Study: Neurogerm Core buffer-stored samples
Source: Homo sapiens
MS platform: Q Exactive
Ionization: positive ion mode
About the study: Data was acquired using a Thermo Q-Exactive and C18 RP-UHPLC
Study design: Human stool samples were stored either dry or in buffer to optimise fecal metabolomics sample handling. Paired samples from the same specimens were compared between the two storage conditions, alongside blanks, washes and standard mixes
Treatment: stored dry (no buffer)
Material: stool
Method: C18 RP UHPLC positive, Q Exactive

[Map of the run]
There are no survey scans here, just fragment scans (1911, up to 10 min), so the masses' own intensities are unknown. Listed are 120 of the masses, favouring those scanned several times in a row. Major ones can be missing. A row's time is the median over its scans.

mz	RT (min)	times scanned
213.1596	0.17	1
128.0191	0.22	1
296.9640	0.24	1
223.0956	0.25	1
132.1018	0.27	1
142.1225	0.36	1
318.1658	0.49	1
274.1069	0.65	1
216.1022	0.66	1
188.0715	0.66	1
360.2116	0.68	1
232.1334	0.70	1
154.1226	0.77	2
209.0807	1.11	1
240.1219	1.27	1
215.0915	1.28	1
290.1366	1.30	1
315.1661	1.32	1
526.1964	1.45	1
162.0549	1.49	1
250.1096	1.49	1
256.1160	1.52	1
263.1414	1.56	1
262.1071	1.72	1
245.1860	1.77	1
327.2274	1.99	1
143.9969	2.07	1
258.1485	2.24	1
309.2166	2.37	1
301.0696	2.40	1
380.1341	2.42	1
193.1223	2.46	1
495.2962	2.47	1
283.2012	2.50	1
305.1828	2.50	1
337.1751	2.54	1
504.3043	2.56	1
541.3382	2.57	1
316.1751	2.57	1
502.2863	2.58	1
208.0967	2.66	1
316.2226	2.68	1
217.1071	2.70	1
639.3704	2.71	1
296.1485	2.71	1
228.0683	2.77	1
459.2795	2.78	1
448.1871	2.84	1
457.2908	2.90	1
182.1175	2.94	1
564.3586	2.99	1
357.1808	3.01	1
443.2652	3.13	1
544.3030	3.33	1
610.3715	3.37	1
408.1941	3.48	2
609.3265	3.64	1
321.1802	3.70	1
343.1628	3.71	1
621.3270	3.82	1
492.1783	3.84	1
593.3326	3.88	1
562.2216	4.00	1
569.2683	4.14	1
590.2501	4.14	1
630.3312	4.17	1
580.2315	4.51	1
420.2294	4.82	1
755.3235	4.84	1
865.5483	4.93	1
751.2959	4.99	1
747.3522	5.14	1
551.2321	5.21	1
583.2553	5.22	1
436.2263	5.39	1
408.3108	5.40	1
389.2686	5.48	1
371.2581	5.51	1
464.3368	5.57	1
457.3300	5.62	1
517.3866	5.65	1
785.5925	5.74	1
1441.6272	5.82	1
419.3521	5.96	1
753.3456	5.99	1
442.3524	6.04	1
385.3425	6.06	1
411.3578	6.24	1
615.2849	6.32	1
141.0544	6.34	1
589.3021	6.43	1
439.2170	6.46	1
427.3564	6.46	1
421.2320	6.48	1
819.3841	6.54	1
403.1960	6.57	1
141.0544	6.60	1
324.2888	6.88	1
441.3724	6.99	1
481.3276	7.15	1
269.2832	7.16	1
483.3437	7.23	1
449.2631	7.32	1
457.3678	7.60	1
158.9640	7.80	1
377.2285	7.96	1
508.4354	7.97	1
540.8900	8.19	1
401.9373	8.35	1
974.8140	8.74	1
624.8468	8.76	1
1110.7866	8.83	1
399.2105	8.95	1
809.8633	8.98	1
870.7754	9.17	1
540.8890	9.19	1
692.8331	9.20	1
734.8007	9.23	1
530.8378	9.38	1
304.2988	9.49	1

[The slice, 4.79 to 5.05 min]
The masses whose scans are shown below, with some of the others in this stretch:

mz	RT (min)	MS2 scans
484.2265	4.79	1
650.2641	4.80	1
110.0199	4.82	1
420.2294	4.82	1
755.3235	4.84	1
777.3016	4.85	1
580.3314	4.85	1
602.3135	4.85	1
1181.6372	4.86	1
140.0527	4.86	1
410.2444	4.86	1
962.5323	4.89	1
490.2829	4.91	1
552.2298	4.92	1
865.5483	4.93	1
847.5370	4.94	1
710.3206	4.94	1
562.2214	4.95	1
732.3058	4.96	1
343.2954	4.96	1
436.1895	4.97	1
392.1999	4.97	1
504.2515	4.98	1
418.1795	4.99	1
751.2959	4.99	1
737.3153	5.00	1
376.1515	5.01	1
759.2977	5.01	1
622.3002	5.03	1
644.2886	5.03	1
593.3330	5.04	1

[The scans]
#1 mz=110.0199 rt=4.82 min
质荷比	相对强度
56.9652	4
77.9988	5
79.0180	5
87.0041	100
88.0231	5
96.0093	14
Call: Reads as inorganic or metal-containing ion. Confidence 0.92.

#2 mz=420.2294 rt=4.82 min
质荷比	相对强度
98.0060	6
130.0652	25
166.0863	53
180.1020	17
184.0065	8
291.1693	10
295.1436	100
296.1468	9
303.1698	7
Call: Best ion formula, uncertain: C25H30N3O3+. Confidence 0.61.
Annotated peaks:
- 130.0652 C9H8N+
- 166.0863 C9H12NO2+
- 180.1020 C10H14NO2+
- 291.1693 C16H23N2O3+
- 295.1436 C18H19N2O2+
- 303.1698 C17H23N2O3+

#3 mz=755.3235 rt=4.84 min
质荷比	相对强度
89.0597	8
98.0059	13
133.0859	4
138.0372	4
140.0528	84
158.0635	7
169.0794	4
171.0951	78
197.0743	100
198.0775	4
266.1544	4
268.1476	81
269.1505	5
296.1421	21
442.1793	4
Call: The ion is C37H51N6O7S2+. Confidence 0.99. Likely class: Carboxylic acids and derivatives.
Annotated peaks:
- 98.0059 C4H4NS+
- 138.0372 C7H8NS+
- 140.0528 C7H10NS+
- 158.0635 C7H12NOS+
- 169.0794 C8H13N2S+
- 171.0951 C8H15N2S+
- 197.0743 C9H13N2OS+
- 268.1476 C13H22N3OS+

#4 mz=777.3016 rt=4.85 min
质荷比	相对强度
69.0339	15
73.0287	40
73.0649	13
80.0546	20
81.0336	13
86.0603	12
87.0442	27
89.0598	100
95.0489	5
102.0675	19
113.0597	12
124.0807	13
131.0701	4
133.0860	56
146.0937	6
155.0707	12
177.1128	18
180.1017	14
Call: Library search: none. Formula: undetermined. By mass alone: 155.0707 C8H11O3+, 133.0860 C6H13O3+, 113.0597 C6H9O2+, 89.0598 C4H9O2+, 87.0442 C4H7O2+, 86.0603 C4H8NO+, 81.0336 C5H5O+, 73.0649 C4H9O+, 73.0287 C3H5O2+, 69.0339 C4H5O+.

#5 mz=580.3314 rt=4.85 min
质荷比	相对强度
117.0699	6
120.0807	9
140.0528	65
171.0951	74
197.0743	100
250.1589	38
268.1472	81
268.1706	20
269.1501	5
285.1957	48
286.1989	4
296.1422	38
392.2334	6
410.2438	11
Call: Tentatively CC(C)c1nc(CN(C)C(=O)NC(C(=O)NC(Cc2ccccc2)CC(O)C(N)Cc2ccccc2)C(C)C)cs1 or a related isomer (C32H45N5O3S, [M+H]+). Confidence 0.53. Likely class: Carboxylic acids and derivatives.
Annotated peaks:
- 117.0699 C9H9+
- 120.0807 C8H10N+
- 140.0528 C7H10NS+
- 171.0951 C8H15N2S+
- 197.0743 C9H13N2OS+
- 268.1472 C13H22N3OS+
- 268.1706 C18H22NO+
- 285.1957 C18H25N2O+
- 392.2334 C24H30N3O2+
- 410.2438 C24H32N3O3+
Structure candidates for C32H45N5O3S [M+H]+, most likely first:
- CC(C)c1nc(CN(C)C(=O)NC(C(=O)NC(Cc2ccccc2)CC(O)C(N)Cc2ccccc2)C(C)C)cs1 39%
- CC(C)c1nc(CN(C)C(=O)NC(C(=O)NC(Cc2ccccc2)C(O)CC(N)Cc2ccccc2)C(C)C)cs1 16%
- none of these 45%

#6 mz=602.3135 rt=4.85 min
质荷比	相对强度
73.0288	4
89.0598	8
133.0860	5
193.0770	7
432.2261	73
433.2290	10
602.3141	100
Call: Appears at about the same time as scan 5, and together they fit one molecule, C32H45N5O3S, as [M+H]+ there and [M+Na]+ here. [M+Na]+ of C32H45N5O3S; best candidate, uncertain: CC(C)c1nc(CN(C)C(=O)NC(C(=O)NC(Cc2ccccc2)CC(O)C(N)Cc2ccccc2)C(C)C)cs1. Confidence 0.61. Likely class: Carboxylic acids and derivatives.
Annotated peaks:
- 73.0288 C3H5O2+
- 602.3141 precursor
Structure candidates for C32H45N5O3S [M+Na]+, most likely first:
- CC(C)c1nc(CN(C)C(=O)NC(C(=O)NC(Cc2ccccc2)CC(O)C(N)Cc2ccccc2)C(C)C)cs1 61%
- CC(C)c1nc(CN(C)C(=O)NC(C(=O)NC(Cc2ccccc2)C(O)CC(N)Cc2ccccc2)C(C)C)cs1 3%
- none of these 36%

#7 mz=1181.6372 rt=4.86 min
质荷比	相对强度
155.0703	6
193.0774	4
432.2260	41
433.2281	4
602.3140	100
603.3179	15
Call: Comes out with scan 5, and the two masses fit one molecule, C32H45N5O3S, as [M+H]+ there and [2M+Na]+ here. That would make the ion C64H90N10NaO6S2+.

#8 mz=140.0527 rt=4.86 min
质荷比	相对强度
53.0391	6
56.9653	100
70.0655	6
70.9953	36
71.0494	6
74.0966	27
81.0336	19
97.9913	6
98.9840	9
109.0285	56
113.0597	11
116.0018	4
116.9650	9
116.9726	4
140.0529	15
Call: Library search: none. Formula: undetermined. By mass alone: 53.0391 C4H5+.

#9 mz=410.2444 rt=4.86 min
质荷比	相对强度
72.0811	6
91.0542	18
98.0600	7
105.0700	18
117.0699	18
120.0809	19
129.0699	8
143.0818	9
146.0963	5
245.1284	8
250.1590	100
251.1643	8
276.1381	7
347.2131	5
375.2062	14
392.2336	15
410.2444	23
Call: Ion C24H32N3O3+, likely [M+H]+ of C24H31N3O3; structure open. Confidence 0.79.
Annotated peaks:
- 72.0811 C4H10N+
- 91.0542 C7H7+
- 98.0600 C5H8NO+
- 105.0700 C8H9+
- 117.0699 C9H9+
- 120.0809 C8H10N+
- 129.0699 C10H9+
- 143.0818 C6H11N2O2+
- 146.0963 C10H12N+
- 245.1284 C14H17N2O2+
- 250.1590 C18H20N+
- 276.1381 C19H18NO+
- 347.2131 C23H27N2O+
- 375.2062 C24H27N2O2+
- 392.2336 C24H30N3O2+
- 410.2444 precursor

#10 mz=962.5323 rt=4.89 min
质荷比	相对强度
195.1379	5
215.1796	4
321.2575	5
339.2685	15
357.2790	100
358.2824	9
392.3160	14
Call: [2M+NH4]+ of C24H40O7S; probably CC(CCC(=O)O)C1CCC2C3CCC4CC(OS(=O)(=O)O)CCC4(C)C3CC(O)C12C or a near isomer. Confidence 0.77. Likely class: Steroids and steroid derivatives. Another ion of the same compound would help confirm this.
Annotated peaks:
- 195.1379 C12H19O2+
- 215.1796 C16H23+
- 321.2575 C24H33+
- 339.2685 C24H35O+
- 357.2790 C24H37O2+
- 392.3160 C24H42NO3+

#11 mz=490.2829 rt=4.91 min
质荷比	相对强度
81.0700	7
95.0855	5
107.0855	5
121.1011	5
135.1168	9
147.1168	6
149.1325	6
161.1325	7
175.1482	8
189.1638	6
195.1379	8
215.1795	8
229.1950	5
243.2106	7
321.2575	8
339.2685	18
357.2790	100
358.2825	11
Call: Comes out with scan 10, and together they fit one molecule, C24H40O7S, as [2M+NH4]+ there and [M+NH4]+ here. So this ion is probably C24H44NO7S+.

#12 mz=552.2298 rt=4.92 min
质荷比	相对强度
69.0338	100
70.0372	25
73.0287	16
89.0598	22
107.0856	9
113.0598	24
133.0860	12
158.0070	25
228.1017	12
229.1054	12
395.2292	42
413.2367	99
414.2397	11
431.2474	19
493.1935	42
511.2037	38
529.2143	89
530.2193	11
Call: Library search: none. Formula: undetermined. By mass alone: 133.0860 C6H13O3+, 113.0598 C6H9O2+, 107.0856 C8H11+, 89.0598 C4H9O2+, 73.0287 C3H5O2+, 69.0338 C4H5O+.

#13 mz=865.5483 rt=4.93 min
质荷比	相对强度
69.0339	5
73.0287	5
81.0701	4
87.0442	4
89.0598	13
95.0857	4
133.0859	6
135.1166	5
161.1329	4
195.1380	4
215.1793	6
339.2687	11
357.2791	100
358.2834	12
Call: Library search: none. Formula: undetermined. By mass alone: 135.1166 C10H15+, 133.0859 C6H13O3+, 89.0598 C4H9O2+.

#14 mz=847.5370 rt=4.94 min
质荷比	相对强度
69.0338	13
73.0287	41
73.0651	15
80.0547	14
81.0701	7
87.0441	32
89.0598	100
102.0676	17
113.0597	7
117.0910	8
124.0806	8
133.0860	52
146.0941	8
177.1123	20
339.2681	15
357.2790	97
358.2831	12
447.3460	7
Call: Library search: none. Formula: undetermined. By mass alone: 133.0860 C6H13O3+, 117.0910 C6H13O2+, 113.0597 C6H9O2+, 89.0598 C4H9O2+, 87.0441 C4H7O2+, 81.0701 C6H9+, 73.0651 C4H9O+, 73.0287 C3H5O2+, 69.0338 C4H5O+.

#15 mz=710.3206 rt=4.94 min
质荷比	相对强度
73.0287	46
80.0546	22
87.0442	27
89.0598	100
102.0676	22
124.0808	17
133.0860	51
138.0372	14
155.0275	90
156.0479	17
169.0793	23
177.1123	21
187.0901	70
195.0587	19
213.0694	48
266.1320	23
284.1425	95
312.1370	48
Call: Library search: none. Formula: undetermined. By mass alone: 133.0860 C6H13O3+, 89.0598 C4H9O2+, 87.0442 C4H7O2+, 73.0287 C3H5O2+.

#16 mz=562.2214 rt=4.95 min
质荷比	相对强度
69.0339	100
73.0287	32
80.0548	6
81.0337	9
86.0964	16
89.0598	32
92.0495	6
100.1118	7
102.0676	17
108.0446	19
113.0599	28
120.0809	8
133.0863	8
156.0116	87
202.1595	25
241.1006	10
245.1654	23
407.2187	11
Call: Best ion formula, uncertain: C27H36N3O8S+. Another ion of the same compound would help confirm this. Confidence 0.58.
Annotated peaks:
- 69.0339 C4H5O+
- 73.0287 C3H5O2+
- 81.0337 C5H5O+
- 86.0964 C5H12N+
- 92.0495 C6H6N+
- 100.1118 C6H14N+
- 108.0446 C6H6NO+
- 113.0599 C6H9O2+
- 120.0809 C8H10N+
- 156.0116 C6H6NO2S+
- 202.1595 C14H20N+
- 245.1654 C15H21N2O+
- 407.2187 C21H31N2O6+

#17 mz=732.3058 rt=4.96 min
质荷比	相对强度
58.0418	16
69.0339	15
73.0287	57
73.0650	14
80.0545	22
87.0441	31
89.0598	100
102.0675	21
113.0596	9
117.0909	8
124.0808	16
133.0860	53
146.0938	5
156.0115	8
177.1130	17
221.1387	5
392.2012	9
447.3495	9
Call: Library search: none. Formula candidates: C33H50NO17+, score 0.68. Top candidate: [M+NH4]+ of C33H46O17. If C33H50NO17+: fragment formulas: 392.2012 C28H26NO+, 221.1387 C10H21O5+, 177.1130 C8H17O4+, 133.0860 C6H13O3+, 117.0909 C6H13O2+, 113.0596 C6H9O2+, 89.0598 C4H9O2+, 87.0441 C4H7O2+, 73.0650 C4H9O+, 73.0287 C3H5O2+, 69.0339 C4H5O+.

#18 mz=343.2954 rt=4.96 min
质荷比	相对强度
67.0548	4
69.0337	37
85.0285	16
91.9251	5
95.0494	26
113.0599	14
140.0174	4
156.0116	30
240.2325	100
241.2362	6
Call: The ion is C19H39N2O3+. Confidence 0.91. Likely class: Carboxylic acids and derivatives.
Annotated peaks:
- 67.0548 C5H7+
- 69.0337 C4H5O+
- 85.0285 C4H5O2+
- 95.0494 C6H7O+
- 113.0599 C6H9O2+
- 240.2325 C15H30NO+

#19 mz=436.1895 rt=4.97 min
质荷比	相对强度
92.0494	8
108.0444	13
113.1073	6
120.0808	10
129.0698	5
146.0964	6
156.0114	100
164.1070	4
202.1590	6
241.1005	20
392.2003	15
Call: Ion C21H30N3O5S+, likely [M+H]+ of C21H29N3O5S; structure open. Confidence 0.94. Likely class: Benzene and substituted derivatives.
Annotated peaks:
- 92.0494 C6H6N+
- 108.0444 C6H6NO+
- 113.1073 C6H13N2+
- 120.0808 C8H10N+
- 129.0698 C10H9+
- 146.0964 C10H12N+
- 156.0114 C6H6NO2S+
- 164.1070 C10H14NO+
- 202.1590 C14H20N+
- 392.2003 C20H30N3O3S+
Structure candidates for C21H29N3O5S [M+H]+, most likely first:
- CC(C)CN(CC(O)C(Cc1ccccc1)NC(=O)O)S(=O)(=O)c1ccc(N)cc1 62%
- none of these 38%

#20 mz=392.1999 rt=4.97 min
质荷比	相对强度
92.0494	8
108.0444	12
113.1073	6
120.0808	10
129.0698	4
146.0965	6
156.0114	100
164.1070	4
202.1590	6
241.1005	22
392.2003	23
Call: Tentatively CC(C)CN(CC(O)C(N)Cc1ccccc1)S(=O)(=O)c1ccc(N)cc1 or a related isomer (C20H29N3O3S, [M+H]+). Confidence 0.53. Likely class: Benzene and substituted derivatives.
Annotated peaks:
- 92.0494 C6H6N+
- 108.0444 C6H6NO+
- 113.1073 C6H13N2+
- 120.0808 C8H10N+
- 129.0698 C10H9+
- 146.0965 C10H12N+
- 156.0114 C6H6NO2S+
- 164.1070 C10H14NO+
- 202.1590 C14H20N+
- 241.1005 C11H17N2O2S+
- 392.2003 precursor
Structure candidates for C20H29N3O3S [M+H]+, most likely first:
- CC(C)CN(CC(O)C(N)Cc1ccccc1)S(=O)(=O)c1ccc(N)cc1 42%
- none of these 58%

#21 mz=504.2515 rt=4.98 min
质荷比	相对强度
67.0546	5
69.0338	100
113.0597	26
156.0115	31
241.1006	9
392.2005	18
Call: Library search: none. Formula candidates: C26H38N3O5S+, score 0.28. By mass alone: 113.0597 C6H9O2+, 69.0338 C4H5O+.

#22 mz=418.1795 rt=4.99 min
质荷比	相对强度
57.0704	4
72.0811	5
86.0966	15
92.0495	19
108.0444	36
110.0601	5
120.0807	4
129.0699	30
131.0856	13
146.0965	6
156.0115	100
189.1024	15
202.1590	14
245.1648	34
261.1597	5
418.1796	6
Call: Tentatively CC(C)CN(CC1OC(=O)NC1Cc1ccccc1)S(=O)(=O)c1ccc(N)cc1 or a related isomer (C21H27N3O4S, [M+H]+). Confidence 0.52. Likely class: Benzene and substituted derivatives.
Annotated peaks:
- 57.0704 C4H9+
- 72.0811 C4H10N+
- 86.0966 C5H12N+
- 92.0495 C6H6N+
- 108.0444 C6H6NO+
- 110.0601 C6H8NO+
- 120.0807 C8H10N+
- 129.0699 C10H9+
- 131.0856 C10H11+
- 146.0965 C10H12N+
- 156.0115 C6H6NO2S+
- 189.1024 C11H13N2O+
- 202.1590 C14H20N+
- 245.1648 C15H21N2O+
- 261.1597 C15H21N2O2+
- 418.1796 precursor
Structure candidates for C21H27N3O4S [M+H]+, most likely first:
- CC(C)CN(CC1OC(=O)NC1Cc1ccccc1)S(=O)(=O)c1ccc(N)cc1 41%
- CC(C)CN(CC(O)C(Cc1ccccc1)N=C=O)S(=O)(=O)c1ccc(N)cc1 7%
- none of these 52%

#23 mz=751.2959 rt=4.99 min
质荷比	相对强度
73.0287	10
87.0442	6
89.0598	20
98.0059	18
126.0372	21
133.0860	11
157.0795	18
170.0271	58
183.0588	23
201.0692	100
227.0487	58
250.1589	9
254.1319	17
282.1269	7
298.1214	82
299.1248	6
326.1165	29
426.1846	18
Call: Best ion formula, uncertain: C37H47N6O7S2+. Confidence 0.68. Likely class: Carboxylic acids and derivatives.
Annotated peaks:
- 73.0287 C3H5O2+
- 87.0442 C4H7O2+
- 98.0059 C4H4NS+
- 126.0372 C6H8NS+
- 157.0795 C7H13N2S+
- 170.0271 C7H8NO2S+
- 183.0588 C8H11N2OS+
- 254.1319 C12H20N3OS+
Structure candidates for C37H46N6O7S2 [M+H]+, most likely first:
- CC(C(=O)O)c1nc(CN(C)C(=O)NC(C(=O)NC(Cc2ccccc2)CC(O)C(Cc2ccccc2)NC(=O)OCc2cncs2)C(C)C)cs1 (in silico) 16%
- none of these 84%

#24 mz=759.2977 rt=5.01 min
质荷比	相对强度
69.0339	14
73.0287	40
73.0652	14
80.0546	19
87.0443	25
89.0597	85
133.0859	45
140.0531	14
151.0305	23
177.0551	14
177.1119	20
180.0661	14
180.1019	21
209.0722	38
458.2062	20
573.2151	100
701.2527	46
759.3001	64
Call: Ion C37H48N6NaO6S2+, likely [M+Na]+ of C37H48N6O6S2; structure open. Confidence 0.90. Likely class: Carboxylic acids and derivatives. Another ion of the same compound would help confirm this.
Annotated peaks:
- 69.0339 C4H5O+
- 73.0287 C3H5O2+
- 73.0652 C4H9O+
- 87.0443 C4H7O2+
- 140.0531 C7H10NS+
- 151.0305 C5H8N2NaS+
- 180.0661 C9H10NO3+
- 180.1019 C10H14NO2+
- 209.0722 C8H14N2NaOS+
- 701.2527 C34H42N6NaO5S2+
- 759.3001 precursor

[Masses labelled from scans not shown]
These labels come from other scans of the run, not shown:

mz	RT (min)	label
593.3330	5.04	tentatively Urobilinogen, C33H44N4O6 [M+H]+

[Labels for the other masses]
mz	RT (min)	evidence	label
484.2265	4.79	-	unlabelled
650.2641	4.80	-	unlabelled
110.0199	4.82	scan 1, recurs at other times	probably an inorganic or metal-containing ion (perhaps background, or a peak's tail)
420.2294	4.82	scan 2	tentatively C25H30N3O3+
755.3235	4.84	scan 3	C37H51N6O7S2+
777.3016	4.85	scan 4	unlabelled
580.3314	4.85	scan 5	tentatively CC(C)c1nc(CN(C)C(=O)NC(C(=O)NC(Cc2ccccc2)CC(O)C(N)Cc2ccccc2)C(C)C)cs1 or an isomer, C32H45N5O3S [M+H]+
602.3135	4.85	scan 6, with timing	probably [M+Na]+ of the molecule that gives 580.3314 (C32H45N5O3S)
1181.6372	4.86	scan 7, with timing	probably [2M+Na]+ of the molecule that gives 580.3314 (C32H45N5O3S)
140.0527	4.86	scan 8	unlabelled
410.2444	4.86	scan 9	probably C24H31N3O3 [M+H]+
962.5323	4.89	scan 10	likely CC(CCC(=O)O)C1CCC2C3CCC4CC(OS(=O)(=O)O)CCC4(C)C3CC(O)C12C or an isomer, C24H40O7S [2M+NH4]+
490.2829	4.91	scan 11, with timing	probably [M+NH4]+ of the molecule that gives 962.5323 (C24H40O7S)
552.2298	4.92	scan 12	unlabelled
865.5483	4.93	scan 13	unlabelled
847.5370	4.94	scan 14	unlabelled
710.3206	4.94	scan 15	unlabelled
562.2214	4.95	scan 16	tentatively C27H36N3O8S+
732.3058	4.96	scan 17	unlabelled
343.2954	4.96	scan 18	C19H39N2O3+
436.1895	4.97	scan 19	probably C21H29N3O5S [M+H]+
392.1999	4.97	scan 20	tentatively CC(C)CN(CC(O)C(N)Cc1ccccc1)S(=O)(=O)c1ccc(N)cc1 or an isomer, C20H29N3O3S [M+H]+
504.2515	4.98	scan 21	unlabelled
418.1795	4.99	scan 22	tentatively CC(C)CN(CC1OC(=O)NC1Cc1ccccc1)S(=O)(=O)c1ccc(N)cc1 or an isomer, C21H27N3O4S [M+H]+
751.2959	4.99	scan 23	tentatively C37H47N6O7S2+
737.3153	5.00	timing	probably [M+H]+ of the molecule that gives 759.2977 (C37H48N6O6S2)
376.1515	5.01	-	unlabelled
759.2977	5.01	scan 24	probably C37H48N6O6S2 [M+Na]+
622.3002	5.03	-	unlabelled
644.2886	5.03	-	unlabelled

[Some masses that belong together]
- At 4.85 min, 3 masses probably come from one molecule, tentatively CC(C)c1nc(CN(C)C(=O)NC(C(=O)NC(Cc2ccccc2)CC(O)C(N)Cc2ccccc2)C(C)C)cs1 or an isomer (C32H45N5O3S): 580.3314 [M+H]+, 602.3135 [M+Na]+ and 1181.6372 [2M+Na]+.
- At 4.89 min, 2 masses probably come from one molecule, likely CC(CCC(=O)O)C1CCC2C3CCC4CC(OS(=O)(=O)O)CCC4(C)C3CC(O)C12C or an isomer (C24H40O7S): 962.5323 [2M+NH4]+ and 490.2829 [M+NH4]+.
- At 5.01 min, 2 masses probably come from one molecule, C37H48N6O6S2: 759.2977 [M+Na]+ and 737.3153 [M+H]+.